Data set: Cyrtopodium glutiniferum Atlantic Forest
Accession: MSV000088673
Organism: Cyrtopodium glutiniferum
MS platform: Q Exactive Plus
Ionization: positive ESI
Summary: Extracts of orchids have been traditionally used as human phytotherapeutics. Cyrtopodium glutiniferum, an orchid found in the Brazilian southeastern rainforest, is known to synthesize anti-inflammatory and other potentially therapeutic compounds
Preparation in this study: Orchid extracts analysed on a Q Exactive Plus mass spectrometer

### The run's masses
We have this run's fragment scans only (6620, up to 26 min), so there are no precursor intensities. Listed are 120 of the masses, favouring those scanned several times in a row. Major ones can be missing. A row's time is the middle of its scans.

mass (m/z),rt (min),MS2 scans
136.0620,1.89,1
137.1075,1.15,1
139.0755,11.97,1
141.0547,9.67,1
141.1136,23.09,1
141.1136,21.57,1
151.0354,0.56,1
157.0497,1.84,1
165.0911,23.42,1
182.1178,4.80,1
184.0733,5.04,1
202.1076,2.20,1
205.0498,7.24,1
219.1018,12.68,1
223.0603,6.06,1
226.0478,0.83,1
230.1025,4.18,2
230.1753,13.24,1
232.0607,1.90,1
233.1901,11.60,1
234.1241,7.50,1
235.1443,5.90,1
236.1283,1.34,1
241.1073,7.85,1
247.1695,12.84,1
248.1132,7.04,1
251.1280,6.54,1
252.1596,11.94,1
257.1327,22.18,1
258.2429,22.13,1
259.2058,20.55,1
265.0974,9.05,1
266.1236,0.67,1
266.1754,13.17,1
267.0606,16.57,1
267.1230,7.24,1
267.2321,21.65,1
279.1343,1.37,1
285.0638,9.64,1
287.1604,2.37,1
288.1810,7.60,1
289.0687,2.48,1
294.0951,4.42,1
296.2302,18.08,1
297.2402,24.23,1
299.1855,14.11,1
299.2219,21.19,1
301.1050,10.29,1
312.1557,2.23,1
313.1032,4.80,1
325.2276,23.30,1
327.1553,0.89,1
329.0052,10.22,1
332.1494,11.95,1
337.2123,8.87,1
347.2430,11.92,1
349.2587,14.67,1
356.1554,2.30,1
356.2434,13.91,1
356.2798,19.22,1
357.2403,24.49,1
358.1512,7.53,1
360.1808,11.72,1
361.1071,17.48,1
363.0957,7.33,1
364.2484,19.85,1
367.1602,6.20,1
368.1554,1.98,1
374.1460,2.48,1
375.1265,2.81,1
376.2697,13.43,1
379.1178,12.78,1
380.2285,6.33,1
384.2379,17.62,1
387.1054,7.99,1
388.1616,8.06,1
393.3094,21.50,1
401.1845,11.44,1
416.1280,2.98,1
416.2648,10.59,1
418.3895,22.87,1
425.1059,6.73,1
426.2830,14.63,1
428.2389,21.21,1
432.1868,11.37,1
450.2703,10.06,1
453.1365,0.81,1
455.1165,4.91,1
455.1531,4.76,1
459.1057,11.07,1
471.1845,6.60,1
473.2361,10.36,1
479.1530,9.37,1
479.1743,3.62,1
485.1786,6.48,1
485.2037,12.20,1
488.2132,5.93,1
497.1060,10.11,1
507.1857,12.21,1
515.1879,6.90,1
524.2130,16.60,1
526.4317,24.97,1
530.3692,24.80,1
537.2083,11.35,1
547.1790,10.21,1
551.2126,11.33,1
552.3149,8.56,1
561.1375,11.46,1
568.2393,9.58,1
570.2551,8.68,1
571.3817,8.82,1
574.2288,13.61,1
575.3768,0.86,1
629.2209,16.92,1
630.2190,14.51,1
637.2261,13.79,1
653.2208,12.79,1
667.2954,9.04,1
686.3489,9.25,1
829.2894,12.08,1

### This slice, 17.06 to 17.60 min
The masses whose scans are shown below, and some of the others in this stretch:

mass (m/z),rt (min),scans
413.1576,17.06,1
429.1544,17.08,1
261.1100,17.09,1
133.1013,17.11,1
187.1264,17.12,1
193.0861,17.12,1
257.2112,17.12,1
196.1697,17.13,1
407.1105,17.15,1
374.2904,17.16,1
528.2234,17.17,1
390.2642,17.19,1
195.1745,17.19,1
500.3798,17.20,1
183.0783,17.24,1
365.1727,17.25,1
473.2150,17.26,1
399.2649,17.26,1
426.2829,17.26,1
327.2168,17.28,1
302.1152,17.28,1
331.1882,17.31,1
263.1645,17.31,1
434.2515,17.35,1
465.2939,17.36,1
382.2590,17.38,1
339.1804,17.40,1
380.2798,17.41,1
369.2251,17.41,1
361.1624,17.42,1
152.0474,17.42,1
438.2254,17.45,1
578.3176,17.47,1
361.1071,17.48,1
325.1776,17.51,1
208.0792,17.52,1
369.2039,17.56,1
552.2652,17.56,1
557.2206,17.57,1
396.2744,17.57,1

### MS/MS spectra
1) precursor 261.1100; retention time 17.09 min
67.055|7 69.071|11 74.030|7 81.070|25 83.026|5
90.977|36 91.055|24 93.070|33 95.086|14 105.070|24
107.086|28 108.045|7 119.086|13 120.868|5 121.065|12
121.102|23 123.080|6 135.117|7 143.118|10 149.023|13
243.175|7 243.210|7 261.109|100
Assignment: Small ions: 143.118 C7H15N2O+, 121.102 C9H13+, 121.065 C8H9O+, 119.086 C9H11+, 108.045 C6H6NO+, 107.086 C8H11+, 105.070 C8H9+, 95.086 C7H11+, 93.070 C7H9+, 91.055 C7H7+, 81.070 C6H9+. Often a marker: 91.055 (benzyl or tropylium); isomers are possible.

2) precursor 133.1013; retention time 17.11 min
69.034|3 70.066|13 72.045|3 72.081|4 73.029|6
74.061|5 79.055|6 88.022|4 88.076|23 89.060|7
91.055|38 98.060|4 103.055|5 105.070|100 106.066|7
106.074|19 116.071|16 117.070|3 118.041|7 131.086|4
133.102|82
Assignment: Precursor loses C2H4 to 105.070, C3H6 to 91.055. Small ions: 105.070 C8H9+, 103.055 C8H7+, 91.055 C7H7+, 79.055 C6H7+. Often a marker: 91.055 (benzyl or tropylium); isomers are possible.

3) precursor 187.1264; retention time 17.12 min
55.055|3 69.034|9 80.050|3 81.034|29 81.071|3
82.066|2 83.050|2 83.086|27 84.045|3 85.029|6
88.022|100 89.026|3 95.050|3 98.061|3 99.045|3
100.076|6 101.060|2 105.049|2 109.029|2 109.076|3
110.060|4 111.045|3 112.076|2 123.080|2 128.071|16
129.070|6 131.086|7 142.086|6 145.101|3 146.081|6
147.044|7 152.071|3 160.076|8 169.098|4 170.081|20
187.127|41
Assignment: Tentatively 3-cyclohexyl-1,1-dimethylthiourea, CN(C)C(=S)NC1CCCCC1 or a related isomer (C9H18N2S, [M+H]+).
Ranked candidates for C9H18N2S [M+H]+:
0.35 3-cyclohexyl-1,1-dimethylthiourea, CN(C)C(=S)NC1CCCCC1
0.65 other
Annotated peaks:
m/z 83.086 C6H11+ (C3H8N2S lost)
m/z 88.022 C3H6NS+ (C6H13N lost)
m/z 187.127 precursor

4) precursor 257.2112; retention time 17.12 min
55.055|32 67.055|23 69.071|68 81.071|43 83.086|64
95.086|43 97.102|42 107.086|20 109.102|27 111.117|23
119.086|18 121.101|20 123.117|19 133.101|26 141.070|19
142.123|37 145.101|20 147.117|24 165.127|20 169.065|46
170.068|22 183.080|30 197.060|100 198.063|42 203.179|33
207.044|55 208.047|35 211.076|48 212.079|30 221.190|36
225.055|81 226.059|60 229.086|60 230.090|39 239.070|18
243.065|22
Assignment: Ion formula C15H29O3+; adduct and structure open. Another ion of the same compound would help confirm this.

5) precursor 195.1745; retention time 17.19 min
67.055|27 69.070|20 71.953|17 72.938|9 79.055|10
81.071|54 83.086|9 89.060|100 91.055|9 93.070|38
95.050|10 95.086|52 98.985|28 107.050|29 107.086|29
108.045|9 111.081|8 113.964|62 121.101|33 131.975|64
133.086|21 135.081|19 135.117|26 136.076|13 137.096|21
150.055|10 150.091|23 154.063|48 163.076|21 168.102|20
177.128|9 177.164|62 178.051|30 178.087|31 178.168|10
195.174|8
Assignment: Ion formula probably C13H23O+. Some main peaks are unassigned, so the spectrum may be mixed.

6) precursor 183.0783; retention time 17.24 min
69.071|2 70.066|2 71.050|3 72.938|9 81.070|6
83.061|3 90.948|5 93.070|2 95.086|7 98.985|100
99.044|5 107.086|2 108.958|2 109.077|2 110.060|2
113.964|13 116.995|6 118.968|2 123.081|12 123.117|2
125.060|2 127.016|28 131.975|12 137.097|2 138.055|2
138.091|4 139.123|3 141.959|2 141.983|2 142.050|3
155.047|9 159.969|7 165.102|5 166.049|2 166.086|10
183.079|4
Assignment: Tentatively Triethyl phosphate, CCOP(=O)(OCC)OCC or a related isomer (C6H15O4P, [M+H]+).
Ranked candidates for C6H15O4P [M+H]+:
0.17 Triethyl phosphate, CCOP(=O)(OCC)OCC
0.83 other
Annotated peaks:
m/z 81.070 C6H9+
m/z 98.985 H4O4P+ (C6H12 lost)
m/z 127.016 C2H8O4P+ (C4H8 lost)
m/z 155.047 C4H12O4P+ (C2H4 lost)
m/z 183.079 precursor

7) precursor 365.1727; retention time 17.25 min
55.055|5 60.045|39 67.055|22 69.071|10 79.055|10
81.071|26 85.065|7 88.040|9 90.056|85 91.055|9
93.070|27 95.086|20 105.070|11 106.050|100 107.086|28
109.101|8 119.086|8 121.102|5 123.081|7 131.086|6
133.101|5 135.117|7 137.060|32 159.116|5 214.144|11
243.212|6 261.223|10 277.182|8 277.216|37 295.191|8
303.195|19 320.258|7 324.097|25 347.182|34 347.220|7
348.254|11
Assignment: Ion formula probably C18H30KO5+. Another ion of the same compound would help confirm this.

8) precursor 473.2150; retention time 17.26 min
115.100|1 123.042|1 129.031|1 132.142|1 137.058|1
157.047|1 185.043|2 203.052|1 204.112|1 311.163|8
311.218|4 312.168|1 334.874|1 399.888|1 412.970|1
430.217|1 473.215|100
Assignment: Ion C24H34NaO8+, likely [M+Na]+ of C24H34O8; structure open.
Annotated peaks:
m/z 123.042 C5H8NaO2+
m/z 129.031 C7H6NaO+
m/z 137.058 C6H10NaO2+
m/z 157.047 C5H10NaO4+
m/z 185.043 C6H10NaO5+
m/z 311.163 C18H24NaO3+ (C6H10O5 lost)
m/z 473.215 precursor

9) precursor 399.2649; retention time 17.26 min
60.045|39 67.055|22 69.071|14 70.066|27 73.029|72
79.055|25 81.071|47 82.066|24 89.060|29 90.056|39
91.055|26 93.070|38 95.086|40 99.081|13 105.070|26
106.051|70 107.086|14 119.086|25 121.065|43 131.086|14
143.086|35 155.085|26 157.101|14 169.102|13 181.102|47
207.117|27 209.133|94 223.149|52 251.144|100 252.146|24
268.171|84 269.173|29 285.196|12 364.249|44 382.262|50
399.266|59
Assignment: Small ions: 169.102 C13H13+, 157.101 C12H13+, 131.086 C10H11+, 121.065 C8H9O+, 119.086 C9H11+, 107.086 C8H11+, 106.051 C3H8NO3+, 105.070 C8H9+, 99.081 C6H11O+, 95.086 C7H11+, 93.070 C7H9+, 91.055 C7H7+, 90.056 C3H8NO2+, 89.060 C4H9O2+, 82.066 C5H8N+, 81.071 C6H9+, 79.055 C6H7+, 70.066 C4H8N+, 69.071 C5H9+, 67.055 C5H7+. Often a marker: 91.055 (benzyl or tropylium), 89.060 (polyethylene glycol unit), 70.066 (proline immonium); isomers are possible. Formula candidates: C24H35N2O3+, score 0.37.

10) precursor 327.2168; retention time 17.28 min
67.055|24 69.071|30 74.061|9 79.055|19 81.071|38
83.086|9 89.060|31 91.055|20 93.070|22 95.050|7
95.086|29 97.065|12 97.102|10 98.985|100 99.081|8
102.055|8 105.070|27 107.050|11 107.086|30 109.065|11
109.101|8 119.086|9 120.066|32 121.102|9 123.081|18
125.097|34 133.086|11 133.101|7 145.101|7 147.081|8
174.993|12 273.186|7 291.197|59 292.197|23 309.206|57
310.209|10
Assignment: Ion C18H31O5+, likely [M+H]+ of C18H30O5; structure open.
Annotated peaks:
m/z 67.055 C5H7+
m/z 69.071 C5H9+
m/z 79.055 C6H7+
m/z 81.071 C6H9+
m/z 83.086 C6H11+
m/z 91.055 C7H7+
m/z 93.070 C7H9+
m/z 95.050 C6H7O+
m/z 95.086 C7H11+
m/z 97.065 C6H9O+
m/z 97.102 C7H13+
m/z 99.081 C6H11O+
m/z 105.070 C8H9+
m/z 107.050 C7H7O+
m/z 107.086 C8H11+
m/z 109.065 C7H9O+
m/z 109.101 C8H13+
m/z 119.086 C9H11+
m/z 121.102 C9H13+
m/z 123.081 C8H11O+
m/z 125.097 C8H13O+
m/z 133.101 C10H13+ (C8H18O5 lost)
m/z 145.101 C11H13+
m/z 147.081 C10H11O+
m/z 273.186 C18H25O2+ (3 H2O lost)
m/z 291.197 C18H27O3+ (2 H2O lost)

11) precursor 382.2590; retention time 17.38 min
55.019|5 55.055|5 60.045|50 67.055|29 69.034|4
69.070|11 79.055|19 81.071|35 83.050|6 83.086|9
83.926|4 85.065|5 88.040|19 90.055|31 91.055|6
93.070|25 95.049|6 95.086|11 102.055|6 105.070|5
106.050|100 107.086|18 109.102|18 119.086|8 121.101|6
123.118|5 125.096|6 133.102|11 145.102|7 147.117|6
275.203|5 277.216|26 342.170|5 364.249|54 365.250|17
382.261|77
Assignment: Ion C21H36NO5+, likely [M+H]+ of C21H35NO5; structure open. Class: Carboxylic acids and derivatives.
Annotated peaks:
m/z 55.019 C3H3O+
m/z 55.055 C4H7+
m/z 60.045 C2H6NO+
m/z 67.055 C5H7+
m/z 69.070 C5H9+
m/z 79.055 C6H7+
m/z 81.071 C6H9+
m/z 83.050 C5H7O+
m/z 83.086 C6H11+
m/z 85.065 C5H9O+
m/z 88.040 C3H6NO2+
m/z 90.055 C3H8NO2+
m/z 91.055 C7H7+
m/z 93.070 C7H9+
m/z 95.049 C6H7O+
m/z 95.086 C7H11+
m/z 102.055 C4H8NO2+
m/z 105.070 C8H9+
m/z 106.050 C3H8NO3+
m/z 107.086 C8H11+
m/z 109.102 C8H13+
m/z 119.086 C9H11+
m/z 121.101 C9H13+
m/z 123.118 C9H15+
m/z 125.096 C8H13O+
m/z 133.102 C10H13+
m/z 145.102 C11H13+
m/z 147.117 C11H15+
m/z 275.203 C18H27O2+ (C3H9NO3 lost)
m/z 364.249 C21H34NO4+ (H2O lost)
m/z 382.261 precursor

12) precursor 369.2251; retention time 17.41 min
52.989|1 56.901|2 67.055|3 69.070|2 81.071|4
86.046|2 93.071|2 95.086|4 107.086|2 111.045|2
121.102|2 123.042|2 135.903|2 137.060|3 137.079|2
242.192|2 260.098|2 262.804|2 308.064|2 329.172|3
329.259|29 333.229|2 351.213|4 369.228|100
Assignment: Small ions: 121.102 C9H13+, 111.045 C6H7O2+, 107.086 C8H11+, 95.086 C7H11+, 93.071 C7H9+, 81.071 C6H9+, 69.070 C5H9+, 67.055 C5H7+.

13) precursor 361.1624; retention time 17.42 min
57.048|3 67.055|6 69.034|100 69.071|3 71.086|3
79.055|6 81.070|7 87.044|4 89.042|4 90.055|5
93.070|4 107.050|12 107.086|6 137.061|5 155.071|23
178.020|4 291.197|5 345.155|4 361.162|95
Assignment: [M+Na]+ of C18H26O6; best candidate, uncertain: Trimethylolpropane trimethacrylate, C=C(C)C(=O)OCC(CC)(COC(=O)C(=C)C)COC(=O)C(=C)C.
Annotated peaks:
m/z 67.055 C5H7+
m/z 69.034 C4H5O+
m/z 79.055 C6H7+
m/z 81.070 C6H9+
m/z 87.044 C4H7O2+
m/z 93.070 C7H9+
m/z 107.050 C7H7O+
m/z 107.086 C8H11+
m/z 137.061 C8H9O2+
m/z 155.071 C8H11O3+
m/z 361.162 precursor

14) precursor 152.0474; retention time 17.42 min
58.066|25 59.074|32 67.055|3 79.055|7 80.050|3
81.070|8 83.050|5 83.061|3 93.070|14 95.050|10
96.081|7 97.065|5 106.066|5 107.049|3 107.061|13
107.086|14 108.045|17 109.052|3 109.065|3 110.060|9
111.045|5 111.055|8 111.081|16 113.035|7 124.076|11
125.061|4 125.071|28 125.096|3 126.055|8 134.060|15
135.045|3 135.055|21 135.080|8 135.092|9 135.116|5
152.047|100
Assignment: Small ions: 111.045 C6H7O2+, 108.045 C6H6NO+, 107.049 C7H7O+, 95.050 C6H7O+, 83.050 C5H7O+, 80.050 C5H6N+, 79.055 C6H7+.

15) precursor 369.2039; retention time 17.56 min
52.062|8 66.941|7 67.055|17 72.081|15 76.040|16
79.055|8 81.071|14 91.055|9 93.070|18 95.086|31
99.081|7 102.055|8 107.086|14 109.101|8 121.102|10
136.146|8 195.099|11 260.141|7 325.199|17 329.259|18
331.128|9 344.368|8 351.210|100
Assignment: Small ions: 121.102 C9H13+, 109.101 C8H13+, 107.086 C8H11+, 102.055 C4H8NO2+, 99.081 C6H11O+, 95.086 C7H11+, 93.070 C7H9+, 91.055 C7H7+, 81.071 C6H9+, 79.055 C6H7+, 76.040 C2H6NO2+, 72.081 C4H10N+, 67.055 C5H7+.

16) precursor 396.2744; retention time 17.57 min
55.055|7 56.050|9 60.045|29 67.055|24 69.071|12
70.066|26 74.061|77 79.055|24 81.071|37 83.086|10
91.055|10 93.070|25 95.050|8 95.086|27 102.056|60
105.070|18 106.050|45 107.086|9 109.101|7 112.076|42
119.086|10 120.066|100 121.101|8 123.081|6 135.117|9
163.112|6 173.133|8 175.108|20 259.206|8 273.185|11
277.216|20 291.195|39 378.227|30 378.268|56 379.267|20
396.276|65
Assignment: Ion C22H38NO5+, likely [M+H]+ of C22H37NO5; structure open.
Annotated peaks:
m/z 55.055 C4H7+
m/z 56.050 C3H6N+
m/z 60.045 C2H6NO+
m/z 67.055 C5H7+
m/z 69.071 C5H9+
m/z 70.066 C4H8N+
m/z 74.061 C3H8NO+
m/z 79.055 C6H7+
m/z 81.071 C6H9+
m/z 83.086 C6H11+
m/z 91.055 C7H7+
m/z 93.070 C7H9+
m/z 95.050 C6H7O+
m/z 95.086 C7H11+
m/z 102.056 C4H8NO2+
m/z 105.070 C8H9+
m/z 106.050 C3H8NO3+
m/z 107.086 C8H11+
m/z 109.101 C8H13+
m/z 112.076 C6H10NO+
m/z 119.086 C9H11+
m/z 120.066 C4H10NO3+
m/z 121.101 C9H13+
m/z 123.081 C8H11O+
m/z 135.117 C10H15+
m/z 163.112 C11H15O+
m/z 173.133 C13H17+
m/z 259.206 C18H27O+ (C4H11NO4 lost)
m/z 396.276 precursor

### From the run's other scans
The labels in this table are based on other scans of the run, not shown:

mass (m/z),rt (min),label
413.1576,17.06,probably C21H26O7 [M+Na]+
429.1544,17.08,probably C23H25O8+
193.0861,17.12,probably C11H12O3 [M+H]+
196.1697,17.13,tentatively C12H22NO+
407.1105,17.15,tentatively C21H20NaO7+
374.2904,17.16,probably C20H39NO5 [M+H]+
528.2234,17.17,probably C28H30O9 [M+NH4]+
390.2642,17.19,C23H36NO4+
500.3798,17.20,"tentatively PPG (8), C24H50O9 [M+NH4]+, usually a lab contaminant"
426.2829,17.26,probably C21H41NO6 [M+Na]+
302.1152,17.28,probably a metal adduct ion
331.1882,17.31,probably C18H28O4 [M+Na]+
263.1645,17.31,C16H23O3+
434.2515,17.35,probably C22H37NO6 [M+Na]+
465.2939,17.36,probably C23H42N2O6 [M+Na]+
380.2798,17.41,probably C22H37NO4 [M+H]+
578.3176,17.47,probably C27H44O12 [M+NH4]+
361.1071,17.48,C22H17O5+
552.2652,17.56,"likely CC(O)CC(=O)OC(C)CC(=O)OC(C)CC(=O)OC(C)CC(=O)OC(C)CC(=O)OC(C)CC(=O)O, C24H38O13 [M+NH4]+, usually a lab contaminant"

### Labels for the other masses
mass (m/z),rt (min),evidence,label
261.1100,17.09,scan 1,no label
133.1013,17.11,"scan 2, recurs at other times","no label (perhaps background, or a peak's tail)"
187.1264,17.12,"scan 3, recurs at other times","tentatively 3-cyclohexyl-1,1-dimethylthiourea or an isomer, C9H18N2S [M+H]+ (perhaps background, or a peak's tail)"
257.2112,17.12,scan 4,probably C15H29O3+
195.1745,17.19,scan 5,tentatively C13H23O+ (the spectrum may be mixed)
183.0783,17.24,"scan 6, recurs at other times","tentatively Triethyl phosphate or an isomer, C6H15O4P [M+H]+, usually a lab contaminant (perhaps background, or a peak's tail)"
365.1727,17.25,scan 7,tentatively C18H30KO5+
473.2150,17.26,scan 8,probably C24H34O8 [M+Na]+
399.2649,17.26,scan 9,no label
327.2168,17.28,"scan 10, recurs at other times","probably C18H30O5 [M+H]+ (perhaps background, or a peak's tail)"
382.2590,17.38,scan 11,probably C21H35NO5 [M+H]+
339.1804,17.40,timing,"probably [M+H]+ of the molecule that gives 361.1624 (tentatively Trimethylolpropane trimethacrylate), usually a lab contaminant"
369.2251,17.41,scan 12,no label
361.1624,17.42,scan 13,"tentatively Trimethylolpropane trimethacrylate, C18H26O6 [M+Na]+, usually a lab contaminant"
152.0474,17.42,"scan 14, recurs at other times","no label (perhaps background, or a peak's tail)"
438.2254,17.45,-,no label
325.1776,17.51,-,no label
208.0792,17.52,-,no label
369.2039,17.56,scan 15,no label
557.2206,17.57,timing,"probably [M+Na]+ of the molecule that gives 552.2652 (C24H38O13), usually a lab contaminant"
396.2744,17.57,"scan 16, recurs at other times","probably C22H37NO5 [M+H]+ (perhaps background, or a peak's tail)"

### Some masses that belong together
- At 17.42 min, 2 masses probably come from one molecule, tentatively Trimethylolpropane trimethacrylate (C18H26O6), usually a lab contaminant: 361.1624 [M+Na]+ and 339.1804 [M+H]+.
- At 17.56 min, 2 masses probably come from one molecule, likely CC(O)CC(=O)OC(C)CC(=O)OC(C)CC(=O)OC(C)CC(=O)OC(C)CC(=O)OC(C)CC(=O)O (C24H38O13), usually a lab contaminant: 552.2652 [M+NH4]+ and 557.2206 [M+Na]+.